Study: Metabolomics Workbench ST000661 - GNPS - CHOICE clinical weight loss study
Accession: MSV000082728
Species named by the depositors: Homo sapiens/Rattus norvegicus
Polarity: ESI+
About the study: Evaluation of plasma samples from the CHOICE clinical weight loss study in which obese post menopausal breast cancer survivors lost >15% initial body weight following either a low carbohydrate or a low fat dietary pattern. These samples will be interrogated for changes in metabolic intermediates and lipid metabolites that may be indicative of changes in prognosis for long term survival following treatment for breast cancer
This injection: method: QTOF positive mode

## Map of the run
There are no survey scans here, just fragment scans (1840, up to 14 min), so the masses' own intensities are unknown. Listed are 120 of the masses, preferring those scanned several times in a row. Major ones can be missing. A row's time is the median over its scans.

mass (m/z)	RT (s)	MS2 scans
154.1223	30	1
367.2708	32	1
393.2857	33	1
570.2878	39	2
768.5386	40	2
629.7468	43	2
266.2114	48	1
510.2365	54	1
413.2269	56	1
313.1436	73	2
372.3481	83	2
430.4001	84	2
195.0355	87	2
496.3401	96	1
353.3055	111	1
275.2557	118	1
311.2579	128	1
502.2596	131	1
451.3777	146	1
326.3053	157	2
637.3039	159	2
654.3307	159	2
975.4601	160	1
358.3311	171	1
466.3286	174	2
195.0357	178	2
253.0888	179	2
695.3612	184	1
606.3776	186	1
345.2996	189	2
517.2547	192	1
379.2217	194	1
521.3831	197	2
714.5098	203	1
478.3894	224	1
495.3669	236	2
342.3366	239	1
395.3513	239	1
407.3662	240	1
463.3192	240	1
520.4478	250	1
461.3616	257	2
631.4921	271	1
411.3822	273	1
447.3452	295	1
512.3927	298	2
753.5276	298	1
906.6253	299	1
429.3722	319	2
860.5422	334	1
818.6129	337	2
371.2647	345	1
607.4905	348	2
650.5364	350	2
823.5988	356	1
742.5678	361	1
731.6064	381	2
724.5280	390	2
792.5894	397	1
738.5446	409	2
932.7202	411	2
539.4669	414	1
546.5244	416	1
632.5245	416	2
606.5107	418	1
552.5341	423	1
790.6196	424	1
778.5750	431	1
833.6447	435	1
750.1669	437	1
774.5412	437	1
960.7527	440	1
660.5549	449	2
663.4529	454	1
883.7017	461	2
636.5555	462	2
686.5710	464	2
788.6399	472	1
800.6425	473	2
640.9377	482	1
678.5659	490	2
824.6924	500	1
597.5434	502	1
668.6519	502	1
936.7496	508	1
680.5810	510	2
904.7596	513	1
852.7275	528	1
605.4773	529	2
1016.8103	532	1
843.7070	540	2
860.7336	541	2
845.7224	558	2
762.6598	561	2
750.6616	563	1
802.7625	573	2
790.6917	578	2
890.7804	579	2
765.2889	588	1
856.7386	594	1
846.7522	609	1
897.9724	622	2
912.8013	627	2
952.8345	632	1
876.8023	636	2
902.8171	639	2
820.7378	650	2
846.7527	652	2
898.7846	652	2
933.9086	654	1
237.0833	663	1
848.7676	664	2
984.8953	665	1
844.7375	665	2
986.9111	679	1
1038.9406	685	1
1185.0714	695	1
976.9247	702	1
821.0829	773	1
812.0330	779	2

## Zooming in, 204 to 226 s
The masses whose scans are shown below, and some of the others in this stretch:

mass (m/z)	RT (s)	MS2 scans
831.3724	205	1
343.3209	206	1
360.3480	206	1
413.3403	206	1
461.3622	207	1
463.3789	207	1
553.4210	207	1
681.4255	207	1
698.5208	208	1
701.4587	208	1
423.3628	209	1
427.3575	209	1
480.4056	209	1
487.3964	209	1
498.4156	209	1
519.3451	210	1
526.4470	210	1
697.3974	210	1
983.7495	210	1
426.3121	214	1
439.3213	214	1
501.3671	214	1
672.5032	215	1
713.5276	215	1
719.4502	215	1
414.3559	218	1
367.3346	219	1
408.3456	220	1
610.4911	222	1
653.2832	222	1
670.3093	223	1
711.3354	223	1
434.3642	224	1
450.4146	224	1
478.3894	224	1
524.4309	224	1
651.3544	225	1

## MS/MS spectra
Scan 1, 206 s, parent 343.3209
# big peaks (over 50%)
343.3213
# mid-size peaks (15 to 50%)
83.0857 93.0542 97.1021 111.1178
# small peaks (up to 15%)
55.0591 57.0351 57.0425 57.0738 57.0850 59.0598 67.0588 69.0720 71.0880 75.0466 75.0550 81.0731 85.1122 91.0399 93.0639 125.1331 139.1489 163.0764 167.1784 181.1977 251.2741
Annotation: Tentatively the lipid MG O-18:1 (C21H42O3, [M+H]+). Estimated probability 0.58.

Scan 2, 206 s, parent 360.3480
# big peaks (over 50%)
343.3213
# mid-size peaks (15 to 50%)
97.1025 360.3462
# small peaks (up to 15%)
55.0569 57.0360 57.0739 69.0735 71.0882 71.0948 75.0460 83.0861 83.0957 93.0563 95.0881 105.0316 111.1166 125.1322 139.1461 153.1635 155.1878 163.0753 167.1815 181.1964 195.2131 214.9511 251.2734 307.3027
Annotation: Appears at about the same time as scan 1, and the two masses fit one molecule, C21H42O3, as [M+H]+ there and [M+NH4]+ here. Precursor loses NH3 to 343.3213. Tentatively the lipid MG O-18:1 (C21H42O3, [M+NH4]+). A better scan would help confirm this. Estimated probability 0.68.

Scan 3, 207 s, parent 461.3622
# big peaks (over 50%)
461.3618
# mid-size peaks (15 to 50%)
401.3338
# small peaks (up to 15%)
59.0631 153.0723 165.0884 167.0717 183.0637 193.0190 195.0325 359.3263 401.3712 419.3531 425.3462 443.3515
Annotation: Precursor loses H2O to 443.3515, C2H2O to 419.3531. Tentative composition C29H49O4+. A better scan would help confirm this.

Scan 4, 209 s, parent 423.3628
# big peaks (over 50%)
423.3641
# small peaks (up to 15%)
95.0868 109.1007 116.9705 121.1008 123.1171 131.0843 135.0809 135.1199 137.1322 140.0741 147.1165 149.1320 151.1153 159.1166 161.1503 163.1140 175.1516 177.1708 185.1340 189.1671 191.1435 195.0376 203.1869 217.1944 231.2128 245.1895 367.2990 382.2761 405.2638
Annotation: Fragments with one fitting formula: 159.1166 C12H15+, 149.1320 C11H17+, 147.1165 C11H15+, 135.0809 C9H11O+, 109.1007 C8H13+.

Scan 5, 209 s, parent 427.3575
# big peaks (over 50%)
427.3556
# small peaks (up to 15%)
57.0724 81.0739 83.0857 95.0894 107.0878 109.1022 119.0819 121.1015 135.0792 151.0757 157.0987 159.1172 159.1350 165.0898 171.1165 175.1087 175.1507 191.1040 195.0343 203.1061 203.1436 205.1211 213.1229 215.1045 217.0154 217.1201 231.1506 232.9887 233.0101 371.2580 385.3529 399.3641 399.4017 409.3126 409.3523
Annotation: Precursor loses CO to 399.3641. Ion formula C29H47O2+; adduct and structure open.

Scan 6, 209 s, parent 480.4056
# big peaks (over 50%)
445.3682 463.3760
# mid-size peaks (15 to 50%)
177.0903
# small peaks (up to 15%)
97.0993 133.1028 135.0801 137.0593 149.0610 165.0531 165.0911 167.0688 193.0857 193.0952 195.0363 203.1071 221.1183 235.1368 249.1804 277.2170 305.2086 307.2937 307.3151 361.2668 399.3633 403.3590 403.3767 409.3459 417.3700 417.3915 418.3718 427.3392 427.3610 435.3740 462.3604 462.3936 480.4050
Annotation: Precursor loses H2O + NH3 to 445.3682. Tentative composition C29H54NO4+. Another ion of the same compound would help confirm this. Estimated probability 0.71.

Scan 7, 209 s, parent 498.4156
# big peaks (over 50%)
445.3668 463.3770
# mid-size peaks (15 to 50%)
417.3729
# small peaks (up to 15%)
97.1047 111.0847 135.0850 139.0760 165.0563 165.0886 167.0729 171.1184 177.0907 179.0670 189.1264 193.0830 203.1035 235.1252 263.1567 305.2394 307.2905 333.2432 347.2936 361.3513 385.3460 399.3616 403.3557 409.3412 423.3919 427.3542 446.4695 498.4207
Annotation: Ion C29H56NO5+, likely [M+NH4]+ of C29H52O5; structure open. Estimated probability 0.97.

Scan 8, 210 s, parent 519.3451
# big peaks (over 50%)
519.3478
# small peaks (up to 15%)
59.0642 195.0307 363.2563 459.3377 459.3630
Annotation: Elutes with scan 7, and together they fit one molecule, C29H52O5, as [M+NH4]+ there and [M+K]+ here. That would make the ion C29H52KO5+.

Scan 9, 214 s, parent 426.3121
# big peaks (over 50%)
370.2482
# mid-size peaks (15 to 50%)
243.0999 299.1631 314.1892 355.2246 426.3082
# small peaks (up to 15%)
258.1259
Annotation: Tentative formulas, best first: C26H40N3O2+ 0.18.

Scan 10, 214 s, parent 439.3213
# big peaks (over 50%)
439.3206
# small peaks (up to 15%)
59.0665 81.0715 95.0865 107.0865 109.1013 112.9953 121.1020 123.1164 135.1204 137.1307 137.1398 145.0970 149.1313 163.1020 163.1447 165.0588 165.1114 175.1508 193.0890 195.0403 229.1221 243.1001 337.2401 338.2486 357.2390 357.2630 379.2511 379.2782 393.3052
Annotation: Tentative composition C29H43O3+. A better scan would help confirm this.

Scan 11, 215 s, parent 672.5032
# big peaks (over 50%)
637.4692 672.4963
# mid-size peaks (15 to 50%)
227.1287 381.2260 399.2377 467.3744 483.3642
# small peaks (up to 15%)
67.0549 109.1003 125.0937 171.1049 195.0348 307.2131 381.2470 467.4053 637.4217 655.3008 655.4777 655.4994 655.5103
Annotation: Precursor loses NH3 to 655.4777, H2O + NH3 to 637.4692.

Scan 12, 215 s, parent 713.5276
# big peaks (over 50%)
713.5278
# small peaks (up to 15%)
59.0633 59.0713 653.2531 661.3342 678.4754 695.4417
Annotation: Tentative composition C39H73N2O9+. Another ion of the same compound would help confirm this.

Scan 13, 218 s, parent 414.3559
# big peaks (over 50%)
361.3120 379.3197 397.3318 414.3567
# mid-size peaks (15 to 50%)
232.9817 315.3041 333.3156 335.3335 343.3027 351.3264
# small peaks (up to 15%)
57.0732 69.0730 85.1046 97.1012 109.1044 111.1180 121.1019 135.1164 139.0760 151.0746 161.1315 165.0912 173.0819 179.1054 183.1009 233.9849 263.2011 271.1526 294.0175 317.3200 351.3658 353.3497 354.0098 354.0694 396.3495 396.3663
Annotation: Precursor loses H2O + NH3 to 379.3197. Ion C24H48NO4+, likely [M+NH4]+ of C24H44O4; structure open. A better scan would help confirm this. Estimated probability 0.85.

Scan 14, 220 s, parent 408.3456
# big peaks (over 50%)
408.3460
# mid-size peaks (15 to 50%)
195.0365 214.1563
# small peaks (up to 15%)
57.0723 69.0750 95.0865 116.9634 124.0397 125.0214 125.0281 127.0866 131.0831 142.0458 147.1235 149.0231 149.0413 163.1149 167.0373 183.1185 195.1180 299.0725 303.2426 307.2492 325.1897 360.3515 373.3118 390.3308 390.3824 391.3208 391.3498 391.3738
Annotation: Tentative composition C25H46NO3+.

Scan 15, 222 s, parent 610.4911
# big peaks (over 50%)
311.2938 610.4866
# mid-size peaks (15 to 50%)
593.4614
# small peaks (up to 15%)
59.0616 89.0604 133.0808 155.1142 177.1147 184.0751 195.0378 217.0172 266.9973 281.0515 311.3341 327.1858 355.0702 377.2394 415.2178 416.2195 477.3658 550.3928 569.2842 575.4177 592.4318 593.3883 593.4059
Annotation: Tentative formulas, best first: C32H68NO9+ 0.18.

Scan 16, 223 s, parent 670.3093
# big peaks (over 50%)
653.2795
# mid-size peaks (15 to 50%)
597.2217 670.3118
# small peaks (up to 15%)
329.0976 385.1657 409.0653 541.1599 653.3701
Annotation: Not annotated.

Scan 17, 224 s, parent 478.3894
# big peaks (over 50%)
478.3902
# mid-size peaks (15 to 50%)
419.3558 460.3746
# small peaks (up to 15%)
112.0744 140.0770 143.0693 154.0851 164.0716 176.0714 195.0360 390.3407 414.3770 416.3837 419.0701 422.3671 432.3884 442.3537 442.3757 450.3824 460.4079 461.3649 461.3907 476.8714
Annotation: Tentative composition C29H52NO4+. A better scan would help confirm this.

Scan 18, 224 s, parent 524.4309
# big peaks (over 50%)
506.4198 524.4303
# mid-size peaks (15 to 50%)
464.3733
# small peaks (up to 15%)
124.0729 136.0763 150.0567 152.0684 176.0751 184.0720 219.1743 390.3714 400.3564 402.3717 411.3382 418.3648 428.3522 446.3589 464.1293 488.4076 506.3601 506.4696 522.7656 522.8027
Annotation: Precursor loses H2O to 506.4198. Tentative composition C31H58NO5+. Estimated probability 0.73.

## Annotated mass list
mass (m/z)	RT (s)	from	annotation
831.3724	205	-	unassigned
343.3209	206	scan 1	tentatively MG O-18:1, C21H42O3 [M+H]+
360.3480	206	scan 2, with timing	probably [M+NH4]+ of the molecule that gives 343.3209 (tentatively MG O-18:1)
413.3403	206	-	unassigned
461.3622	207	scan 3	tentatively C29H49O4+
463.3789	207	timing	probably [M+H-H2O]+ of the molecule that gives 498.4156 (C29H52O5)
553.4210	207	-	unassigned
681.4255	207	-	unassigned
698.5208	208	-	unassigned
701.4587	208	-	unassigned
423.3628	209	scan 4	unassigned
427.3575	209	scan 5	probably C29H47O2+
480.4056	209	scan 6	tentatively C29H54NO4+
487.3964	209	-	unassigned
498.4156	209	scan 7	probably C29H52O5 [M+NH4]+
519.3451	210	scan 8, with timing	probably [M+K]+ of the molecule that gives 498.4156 (C29H52O5)
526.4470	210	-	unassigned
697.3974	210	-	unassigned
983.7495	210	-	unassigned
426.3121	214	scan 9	unassigned
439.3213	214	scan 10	tentatively C29H43O3+
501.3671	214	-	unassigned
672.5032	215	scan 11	unassigned
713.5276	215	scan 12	tentatively C39H73N2O9+
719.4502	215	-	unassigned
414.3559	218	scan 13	probably C24H44O4 [M+NH4]+
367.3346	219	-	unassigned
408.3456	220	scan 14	tentatively C25H46NO3+
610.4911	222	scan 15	unassigned
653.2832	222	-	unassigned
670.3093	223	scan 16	unassigned
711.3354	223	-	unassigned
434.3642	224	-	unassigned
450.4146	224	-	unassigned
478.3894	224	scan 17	tentatively C29H52NO4+
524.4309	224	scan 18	tentatively C31H58NO5+
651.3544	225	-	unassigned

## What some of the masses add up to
- At 206 s, 2 masses probably come from one molecule, tentatively MG O-18:1 (C21H42O3): 343.3209 [M+H]+ and 360.3480 [M+NH4]+.
- At 209 s, 3 masses probably come from one molecule, C29H52O5: 498.4156 [M+NH4]+, 519.3451 [M+K]+ and 463.3789 [M+H-H2O]+.